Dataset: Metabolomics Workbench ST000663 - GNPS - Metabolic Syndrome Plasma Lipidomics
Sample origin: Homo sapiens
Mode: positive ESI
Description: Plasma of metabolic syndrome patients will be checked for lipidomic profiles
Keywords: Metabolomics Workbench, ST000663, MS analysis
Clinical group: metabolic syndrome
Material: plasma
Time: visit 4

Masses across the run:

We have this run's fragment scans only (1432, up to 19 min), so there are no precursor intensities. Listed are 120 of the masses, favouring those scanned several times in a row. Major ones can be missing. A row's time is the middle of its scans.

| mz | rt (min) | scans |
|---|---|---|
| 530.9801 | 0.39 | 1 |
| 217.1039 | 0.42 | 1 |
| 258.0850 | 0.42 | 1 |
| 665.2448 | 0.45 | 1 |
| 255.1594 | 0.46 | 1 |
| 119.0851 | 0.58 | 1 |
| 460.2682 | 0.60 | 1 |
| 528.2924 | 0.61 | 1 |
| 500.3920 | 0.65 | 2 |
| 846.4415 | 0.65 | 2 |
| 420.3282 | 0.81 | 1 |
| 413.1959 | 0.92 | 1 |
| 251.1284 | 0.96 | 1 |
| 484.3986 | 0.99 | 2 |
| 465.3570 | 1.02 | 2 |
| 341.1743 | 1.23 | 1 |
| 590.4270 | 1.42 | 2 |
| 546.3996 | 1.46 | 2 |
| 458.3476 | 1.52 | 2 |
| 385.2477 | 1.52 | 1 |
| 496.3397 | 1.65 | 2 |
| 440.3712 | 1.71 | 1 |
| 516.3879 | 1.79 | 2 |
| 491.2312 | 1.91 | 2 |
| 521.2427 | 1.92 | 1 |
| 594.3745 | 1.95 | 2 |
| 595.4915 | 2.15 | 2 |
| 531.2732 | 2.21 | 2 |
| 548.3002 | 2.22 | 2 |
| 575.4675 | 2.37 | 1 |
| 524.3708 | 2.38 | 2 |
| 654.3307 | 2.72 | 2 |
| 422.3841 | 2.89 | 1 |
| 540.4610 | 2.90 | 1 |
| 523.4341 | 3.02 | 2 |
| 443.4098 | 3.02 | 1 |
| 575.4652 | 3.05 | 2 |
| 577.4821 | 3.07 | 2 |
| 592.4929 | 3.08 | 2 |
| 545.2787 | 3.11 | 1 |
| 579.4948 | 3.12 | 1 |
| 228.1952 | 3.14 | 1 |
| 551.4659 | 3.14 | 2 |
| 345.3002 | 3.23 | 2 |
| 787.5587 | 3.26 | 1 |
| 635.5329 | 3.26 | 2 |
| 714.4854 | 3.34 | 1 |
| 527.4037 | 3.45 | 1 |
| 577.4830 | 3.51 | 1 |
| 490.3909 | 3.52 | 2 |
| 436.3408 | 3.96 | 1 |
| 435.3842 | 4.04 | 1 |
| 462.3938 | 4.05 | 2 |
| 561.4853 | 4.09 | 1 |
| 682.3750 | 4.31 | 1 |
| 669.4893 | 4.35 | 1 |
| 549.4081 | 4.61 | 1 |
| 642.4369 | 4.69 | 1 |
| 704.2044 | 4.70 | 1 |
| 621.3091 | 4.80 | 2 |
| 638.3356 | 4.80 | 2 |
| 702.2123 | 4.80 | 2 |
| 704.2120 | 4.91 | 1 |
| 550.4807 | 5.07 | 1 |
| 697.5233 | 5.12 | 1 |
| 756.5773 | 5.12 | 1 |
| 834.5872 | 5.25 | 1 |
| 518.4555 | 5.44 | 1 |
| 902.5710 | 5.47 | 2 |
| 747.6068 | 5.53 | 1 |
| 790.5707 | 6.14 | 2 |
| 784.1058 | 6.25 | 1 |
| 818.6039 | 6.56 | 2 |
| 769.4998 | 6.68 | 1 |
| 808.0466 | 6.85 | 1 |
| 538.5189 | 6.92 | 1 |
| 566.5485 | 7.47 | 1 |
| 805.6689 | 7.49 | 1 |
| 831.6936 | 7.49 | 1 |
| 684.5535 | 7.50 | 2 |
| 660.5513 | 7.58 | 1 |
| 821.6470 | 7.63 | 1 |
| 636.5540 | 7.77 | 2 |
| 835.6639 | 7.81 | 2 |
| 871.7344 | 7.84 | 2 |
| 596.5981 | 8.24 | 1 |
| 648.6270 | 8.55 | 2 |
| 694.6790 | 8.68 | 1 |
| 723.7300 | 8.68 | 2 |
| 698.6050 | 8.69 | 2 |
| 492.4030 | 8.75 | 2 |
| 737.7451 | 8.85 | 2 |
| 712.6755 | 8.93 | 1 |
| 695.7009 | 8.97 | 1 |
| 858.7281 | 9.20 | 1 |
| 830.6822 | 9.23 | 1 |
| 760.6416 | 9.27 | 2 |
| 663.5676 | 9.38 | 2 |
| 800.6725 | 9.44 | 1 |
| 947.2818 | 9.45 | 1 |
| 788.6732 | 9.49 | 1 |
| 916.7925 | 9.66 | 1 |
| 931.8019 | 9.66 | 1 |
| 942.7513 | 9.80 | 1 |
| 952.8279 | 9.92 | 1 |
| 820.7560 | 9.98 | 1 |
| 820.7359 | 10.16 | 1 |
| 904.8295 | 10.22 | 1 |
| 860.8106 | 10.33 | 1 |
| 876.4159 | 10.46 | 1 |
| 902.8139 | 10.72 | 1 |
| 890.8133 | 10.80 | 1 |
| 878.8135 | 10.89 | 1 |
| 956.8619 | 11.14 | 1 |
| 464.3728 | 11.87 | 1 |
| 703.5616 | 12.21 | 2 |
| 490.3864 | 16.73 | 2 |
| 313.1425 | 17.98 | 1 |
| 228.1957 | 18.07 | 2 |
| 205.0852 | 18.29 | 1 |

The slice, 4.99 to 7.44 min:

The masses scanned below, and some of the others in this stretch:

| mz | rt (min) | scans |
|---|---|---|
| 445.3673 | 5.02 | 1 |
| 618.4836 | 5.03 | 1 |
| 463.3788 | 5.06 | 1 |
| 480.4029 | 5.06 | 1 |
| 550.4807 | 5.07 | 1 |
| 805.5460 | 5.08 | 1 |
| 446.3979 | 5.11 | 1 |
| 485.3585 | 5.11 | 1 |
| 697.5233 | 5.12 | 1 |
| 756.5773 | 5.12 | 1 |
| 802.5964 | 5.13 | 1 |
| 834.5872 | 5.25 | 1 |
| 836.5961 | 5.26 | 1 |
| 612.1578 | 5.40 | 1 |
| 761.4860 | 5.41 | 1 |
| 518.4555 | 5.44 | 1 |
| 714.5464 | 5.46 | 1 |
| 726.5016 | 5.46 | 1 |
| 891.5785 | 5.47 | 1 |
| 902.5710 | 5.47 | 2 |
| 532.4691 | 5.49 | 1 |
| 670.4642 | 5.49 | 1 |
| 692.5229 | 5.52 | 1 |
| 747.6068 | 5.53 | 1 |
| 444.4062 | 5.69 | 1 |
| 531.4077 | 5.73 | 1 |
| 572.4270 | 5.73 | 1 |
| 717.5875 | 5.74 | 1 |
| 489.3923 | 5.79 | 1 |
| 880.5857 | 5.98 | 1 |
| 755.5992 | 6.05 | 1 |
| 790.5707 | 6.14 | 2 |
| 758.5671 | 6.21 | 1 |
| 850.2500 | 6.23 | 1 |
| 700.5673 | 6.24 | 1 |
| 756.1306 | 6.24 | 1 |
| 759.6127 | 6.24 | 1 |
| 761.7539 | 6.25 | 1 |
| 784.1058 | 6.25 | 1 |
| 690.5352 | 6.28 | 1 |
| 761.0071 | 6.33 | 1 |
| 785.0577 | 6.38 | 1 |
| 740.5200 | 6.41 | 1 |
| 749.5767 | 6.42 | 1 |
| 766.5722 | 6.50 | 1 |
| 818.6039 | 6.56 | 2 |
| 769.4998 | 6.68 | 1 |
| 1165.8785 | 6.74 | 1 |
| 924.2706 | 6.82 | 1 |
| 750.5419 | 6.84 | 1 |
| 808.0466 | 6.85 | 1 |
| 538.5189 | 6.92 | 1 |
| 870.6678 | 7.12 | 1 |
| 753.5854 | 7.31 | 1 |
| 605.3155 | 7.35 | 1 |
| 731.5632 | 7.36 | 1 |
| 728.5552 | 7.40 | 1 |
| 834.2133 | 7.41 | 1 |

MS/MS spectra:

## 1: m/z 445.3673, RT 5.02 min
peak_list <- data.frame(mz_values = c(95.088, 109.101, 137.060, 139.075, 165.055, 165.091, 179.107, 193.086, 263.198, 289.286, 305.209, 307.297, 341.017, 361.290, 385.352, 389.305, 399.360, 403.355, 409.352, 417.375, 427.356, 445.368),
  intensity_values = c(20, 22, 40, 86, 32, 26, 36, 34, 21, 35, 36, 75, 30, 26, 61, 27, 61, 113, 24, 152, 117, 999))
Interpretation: Composition C29H49O3+; not identified further.
Assigned peaks: 109.101 C8H13+; 137.060 C8H9O2+; 139.075 C8H11O2+; 165.055 C9H9O3+; 165.091 C10H13O2+; 179.107 C11H15O2+; 193.086 C11H13O3+; 307.297 C21H39O+; 361.290 C27H37+; 389.305 C25H41O3+; 399.360 C28H47O+; 403.355 C27H47O2+; 417.375 C28H49O2+; 427.356 C29H47O2+; 445.368 C29H49O3+ precursor

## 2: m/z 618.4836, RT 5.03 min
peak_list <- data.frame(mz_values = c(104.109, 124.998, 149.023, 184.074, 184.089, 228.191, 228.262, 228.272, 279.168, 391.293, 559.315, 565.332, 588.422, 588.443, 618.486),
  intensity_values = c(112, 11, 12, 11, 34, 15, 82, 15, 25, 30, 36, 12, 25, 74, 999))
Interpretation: C34H69NO6P+; most likely C34H68NO6P as [M+H]+. No structure assigned.

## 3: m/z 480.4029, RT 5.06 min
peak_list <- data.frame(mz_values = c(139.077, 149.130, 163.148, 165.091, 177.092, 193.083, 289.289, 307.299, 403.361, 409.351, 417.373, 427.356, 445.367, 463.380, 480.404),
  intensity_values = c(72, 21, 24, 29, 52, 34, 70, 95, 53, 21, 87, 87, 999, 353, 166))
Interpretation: Best ion formula, uncertain: C29H54NO4+.
Assigned peaks: 177.092 C11H13O2+; 289.289 C21H37+; 307.299 C21H39O+; 417.373 C28H49O2+; 427.356 C29H47O2+; 445.367 C29H49O3+; 463.380 C29H51O4+; 480.404 C29H54NO4+ precursor

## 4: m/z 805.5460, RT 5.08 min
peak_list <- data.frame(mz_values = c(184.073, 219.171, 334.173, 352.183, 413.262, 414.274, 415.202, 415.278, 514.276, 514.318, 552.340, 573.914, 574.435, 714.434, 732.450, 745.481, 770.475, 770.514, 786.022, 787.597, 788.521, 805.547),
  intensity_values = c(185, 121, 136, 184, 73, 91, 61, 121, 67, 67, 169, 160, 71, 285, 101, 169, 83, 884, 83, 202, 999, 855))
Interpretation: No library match. No confident formula. Precursor loses NH3 to 788.521, H2O + NH3 to 770.514.

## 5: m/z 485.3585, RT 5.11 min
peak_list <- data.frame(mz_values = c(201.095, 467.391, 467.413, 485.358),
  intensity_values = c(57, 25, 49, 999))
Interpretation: Best ion formula, uncertain: C29H50NaO4+. Another ion of the same compound would help confirm this.

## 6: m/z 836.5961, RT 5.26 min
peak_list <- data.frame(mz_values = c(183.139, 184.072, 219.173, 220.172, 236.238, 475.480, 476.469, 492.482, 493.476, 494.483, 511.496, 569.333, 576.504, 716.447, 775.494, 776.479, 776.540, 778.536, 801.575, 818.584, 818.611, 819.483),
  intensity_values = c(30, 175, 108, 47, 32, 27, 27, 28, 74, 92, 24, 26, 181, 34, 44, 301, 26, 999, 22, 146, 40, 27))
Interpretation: Tentatively the lipid Hex2Cer 32:1;O2 (C44H83NO13, [M+H]+). What was isolated is the M+2 isotope of that ion.

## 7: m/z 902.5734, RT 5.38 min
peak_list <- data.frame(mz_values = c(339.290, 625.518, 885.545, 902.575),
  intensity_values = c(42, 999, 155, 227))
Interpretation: C47H85NO13P+; most likely C47H81O13P as [M+NH4]+. No structure assigned. Likely class: Glycerophospholipids.
Assigned peaks: 339.290 C21H39O3+; 885.545 C47H82O13P+; 902.575 C47H85NO13P+ precursor

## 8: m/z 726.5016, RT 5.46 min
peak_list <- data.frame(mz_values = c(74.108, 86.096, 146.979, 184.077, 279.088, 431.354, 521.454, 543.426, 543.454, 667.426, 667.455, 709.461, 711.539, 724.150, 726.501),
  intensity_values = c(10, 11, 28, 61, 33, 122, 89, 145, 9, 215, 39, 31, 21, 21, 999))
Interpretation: C38H74NNaO8P+; most likely C38H74NO8P as [M+Na]+. No structure assigned. Likely class: Glycerophospholipids.
Assigned peaks: 86.096 C5H12N+; 431.354 C28H47O3+; 667.426 C35H65NaO8P+; 726.501 C38H74NNaO8P+ precursor

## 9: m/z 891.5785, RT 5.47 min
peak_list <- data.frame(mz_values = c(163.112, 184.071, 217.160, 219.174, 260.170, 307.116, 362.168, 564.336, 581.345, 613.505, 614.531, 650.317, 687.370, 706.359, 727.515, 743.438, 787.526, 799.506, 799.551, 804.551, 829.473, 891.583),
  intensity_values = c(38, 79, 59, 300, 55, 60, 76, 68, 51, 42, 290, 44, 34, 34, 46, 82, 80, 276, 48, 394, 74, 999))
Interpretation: Best ion formula, uncertain: C46H85NO13P+. What was isolated is the M+1 isotope of that ion.

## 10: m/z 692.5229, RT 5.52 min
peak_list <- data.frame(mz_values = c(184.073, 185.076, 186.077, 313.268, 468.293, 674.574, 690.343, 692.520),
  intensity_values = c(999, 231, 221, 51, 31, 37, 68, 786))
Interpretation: PC 29:0, C37H74NO8P, [M+H]+; phosphatidylcholine by its class-specific fragments. Sum composition; the individual chains are not resolved.
Assigned peaks: 184.073 C5H15NO4P+; 692.520 C37H75NO8P+ precursor

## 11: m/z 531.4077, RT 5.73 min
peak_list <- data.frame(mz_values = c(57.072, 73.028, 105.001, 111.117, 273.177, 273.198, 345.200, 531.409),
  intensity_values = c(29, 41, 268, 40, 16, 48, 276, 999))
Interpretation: Best ion formula, uncertain: C30H59O5S+.

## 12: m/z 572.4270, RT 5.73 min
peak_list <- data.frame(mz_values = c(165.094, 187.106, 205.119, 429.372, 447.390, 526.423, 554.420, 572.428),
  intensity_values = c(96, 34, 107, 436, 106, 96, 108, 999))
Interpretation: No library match. No confident formula. Precursor loses H2O to 554.420, CH2O2 to 526.423.

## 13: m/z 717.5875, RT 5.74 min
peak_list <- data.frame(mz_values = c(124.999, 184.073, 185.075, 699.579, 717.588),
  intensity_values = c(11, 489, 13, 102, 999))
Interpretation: sphingomyelin; SM 35:1;O2; C40H81N2O6P; [M+H]+.
Assigned peaks: 184.073 C5H15NO4P+; 699.579 C40H80N2O5P+; 717.588 C40H82N2O6P+ precursor

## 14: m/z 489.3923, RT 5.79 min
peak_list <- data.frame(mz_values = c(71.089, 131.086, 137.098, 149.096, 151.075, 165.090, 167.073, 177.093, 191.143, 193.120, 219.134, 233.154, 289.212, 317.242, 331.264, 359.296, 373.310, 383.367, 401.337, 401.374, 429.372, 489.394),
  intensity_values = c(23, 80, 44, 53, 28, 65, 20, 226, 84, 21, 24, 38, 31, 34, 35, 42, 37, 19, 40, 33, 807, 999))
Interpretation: Composition C31H53O4+; not identified further.
Assigned peaks: 131.086 C10H11+; 149.096 C10H13O+; 165.090 C10H13O2+; 191.143 C13H19O+; 233.154 C15H21O2+; 331.264 C22H35O2+; 359.296 C24H39O2+; 373.310 C25H41O2+; 429.372 C29H49O2+; 489.394 C31H53O4+ precursor

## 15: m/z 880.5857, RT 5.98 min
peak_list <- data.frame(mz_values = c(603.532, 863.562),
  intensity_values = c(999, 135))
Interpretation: Best ion formula, uncertain: C45H87NO13P+.
Assigned peaks: 603.532 C39H71O4+; 863.562 C45H84O13P+

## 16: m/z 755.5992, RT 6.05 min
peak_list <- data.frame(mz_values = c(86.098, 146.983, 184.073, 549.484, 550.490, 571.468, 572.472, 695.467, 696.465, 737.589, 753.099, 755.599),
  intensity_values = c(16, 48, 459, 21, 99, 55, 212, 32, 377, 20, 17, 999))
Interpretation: C43H84N2O6P+; most likely C43H83N2O6P as [M+H]+. No structure assigned.

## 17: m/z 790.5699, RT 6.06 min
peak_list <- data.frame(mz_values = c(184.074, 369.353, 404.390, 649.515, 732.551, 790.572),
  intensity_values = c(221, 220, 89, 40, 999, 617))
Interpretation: Best ion formula, uncertain: C46H81NO7P+. A better scan would help confirm this.

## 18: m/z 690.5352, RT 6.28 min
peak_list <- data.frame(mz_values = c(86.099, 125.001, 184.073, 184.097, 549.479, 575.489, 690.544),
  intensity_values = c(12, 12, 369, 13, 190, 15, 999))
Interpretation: Tentatively the lipid PC O-30:1 (C38H76NO7P, [M+H]+). A better scan would help confirm this.
Assigned peaks: 184.073 C5H15NO4P+; 690.544 C38H77NO7P+ precursor

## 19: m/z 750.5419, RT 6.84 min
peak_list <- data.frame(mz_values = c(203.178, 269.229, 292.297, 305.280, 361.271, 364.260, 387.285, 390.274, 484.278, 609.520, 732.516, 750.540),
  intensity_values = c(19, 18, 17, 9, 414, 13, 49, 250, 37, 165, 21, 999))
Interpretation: Best ion formula, uncertain: C43H77NO7P+. A better scan would help confirm this.

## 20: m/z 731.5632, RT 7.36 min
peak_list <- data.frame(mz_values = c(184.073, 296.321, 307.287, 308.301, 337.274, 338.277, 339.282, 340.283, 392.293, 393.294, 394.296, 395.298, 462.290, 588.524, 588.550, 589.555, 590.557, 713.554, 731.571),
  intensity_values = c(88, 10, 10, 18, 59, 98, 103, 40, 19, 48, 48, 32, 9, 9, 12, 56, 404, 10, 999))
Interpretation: Tentatively the lipid PE-Cer 38:2;O3 (C40H79N2O7P, [M+H]+).
Assigned peaks: 184.073 C5H15NO4P+; 337.274 C21H37O3+; 394.296 C23H40NO4+; 731.571 C40H80N2O7P+ precursor

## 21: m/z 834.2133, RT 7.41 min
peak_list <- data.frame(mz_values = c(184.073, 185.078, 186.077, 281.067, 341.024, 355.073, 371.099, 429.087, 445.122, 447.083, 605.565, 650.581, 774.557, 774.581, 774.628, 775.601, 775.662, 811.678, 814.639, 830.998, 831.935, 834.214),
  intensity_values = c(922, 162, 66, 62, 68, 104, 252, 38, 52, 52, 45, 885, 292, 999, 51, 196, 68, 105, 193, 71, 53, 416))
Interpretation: Likely siloxane background ion. A better scan would help confirm this.

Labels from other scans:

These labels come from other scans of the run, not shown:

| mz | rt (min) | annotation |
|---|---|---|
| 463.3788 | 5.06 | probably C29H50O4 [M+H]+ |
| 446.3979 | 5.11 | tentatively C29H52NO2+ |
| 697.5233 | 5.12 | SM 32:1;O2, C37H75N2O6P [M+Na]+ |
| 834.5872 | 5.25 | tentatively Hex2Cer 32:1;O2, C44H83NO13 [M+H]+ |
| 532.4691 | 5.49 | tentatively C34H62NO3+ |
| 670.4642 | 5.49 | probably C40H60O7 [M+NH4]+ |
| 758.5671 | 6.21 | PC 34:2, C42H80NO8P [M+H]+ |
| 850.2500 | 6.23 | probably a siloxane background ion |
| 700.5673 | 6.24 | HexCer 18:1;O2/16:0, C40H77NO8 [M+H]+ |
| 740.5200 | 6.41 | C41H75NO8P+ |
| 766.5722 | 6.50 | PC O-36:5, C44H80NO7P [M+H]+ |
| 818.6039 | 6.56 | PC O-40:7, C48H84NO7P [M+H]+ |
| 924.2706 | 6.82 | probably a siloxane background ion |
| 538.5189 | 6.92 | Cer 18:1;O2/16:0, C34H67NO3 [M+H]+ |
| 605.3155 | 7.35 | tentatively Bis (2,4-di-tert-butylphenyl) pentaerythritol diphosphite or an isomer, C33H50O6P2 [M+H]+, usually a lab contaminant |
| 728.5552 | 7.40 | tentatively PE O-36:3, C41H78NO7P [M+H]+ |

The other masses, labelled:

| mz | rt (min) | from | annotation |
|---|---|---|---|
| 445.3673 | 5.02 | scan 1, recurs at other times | C29H49O3+ (perhaps background, or a peak's tail) |
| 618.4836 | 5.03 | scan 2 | probably C34H68NO6P [M+H]+ |
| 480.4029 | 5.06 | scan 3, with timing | probably [M+NH4]+ of the molecule that gives 463.3788 (C29H50O4) |
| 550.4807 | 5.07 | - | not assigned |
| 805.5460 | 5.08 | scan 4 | not assigned |
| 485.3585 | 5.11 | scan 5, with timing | probably [M+Na]+ of the molecule that gives 463.3788 (C29H50O4) |
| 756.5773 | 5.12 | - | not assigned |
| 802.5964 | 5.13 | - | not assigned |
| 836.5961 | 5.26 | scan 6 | perhaps an isotope peak of C44H84NO13+ |
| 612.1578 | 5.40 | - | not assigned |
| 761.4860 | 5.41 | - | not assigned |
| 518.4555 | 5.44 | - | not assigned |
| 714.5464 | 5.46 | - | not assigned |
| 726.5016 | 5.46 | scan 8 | probably C38H74NO8P [M+Na]+ |
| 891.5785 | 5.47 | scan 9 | perhaps an isotope peak of C46H85NO13P+ |
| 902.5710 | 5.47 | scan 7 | probably C47H81O13P [M+NH4]+ |
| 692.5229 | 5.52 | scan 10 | PC 29:0, C37H74NO8P [M+H]+ |
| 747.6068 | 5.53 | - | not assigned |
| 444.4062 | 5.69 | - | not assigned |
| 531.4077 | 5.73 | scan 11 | tentatively C30H59O5S+ |
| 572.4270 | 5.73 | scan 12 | not assigned |
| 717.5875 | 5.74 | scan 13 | SM 35:1;O2, C40H81N2O6P [M+H]+ |
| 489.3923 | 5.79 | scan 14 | C31H53O4+ |
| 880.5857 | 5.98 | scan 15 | tentatively C45H87NO13P+ |
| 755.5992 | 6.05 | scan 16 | probably C43H83N2O6P [M+H]+ |
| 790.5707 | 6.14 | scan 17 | tentatively C46H81NO7P+ |
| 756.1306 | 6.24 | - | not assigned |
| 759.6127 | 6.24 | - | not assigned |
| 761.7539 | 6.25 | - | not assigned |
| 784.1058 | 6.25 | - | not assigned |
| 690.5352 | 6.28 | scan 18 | tentatively PC O-30:1, C38H76NO7P [M+H]+ |
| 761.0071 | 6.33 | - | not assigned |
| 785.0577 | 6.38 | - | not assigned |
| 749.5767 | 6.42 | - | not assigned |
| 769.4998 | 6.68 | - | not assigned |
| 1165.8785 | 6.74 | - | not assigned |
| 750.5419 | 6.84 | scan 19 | tentatively C43H77NO7P+ |
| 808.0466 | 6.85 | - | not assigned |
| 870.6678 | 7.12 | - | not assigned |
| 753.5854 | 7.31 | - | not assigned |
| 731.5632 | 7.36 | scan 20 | tentatively PE-Cer 38:2;O3, C40H79N2O7P [M+H]+ |
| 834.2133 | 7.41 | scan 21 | probably a siloxane background ion |

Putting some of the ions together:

- At 5.06 min, 3 masses probably come from one molecule, C29H50O4: 463.3788 [M+H]+, 485.3585 [M+Na]+ and 480.4029 [M+NH4]+.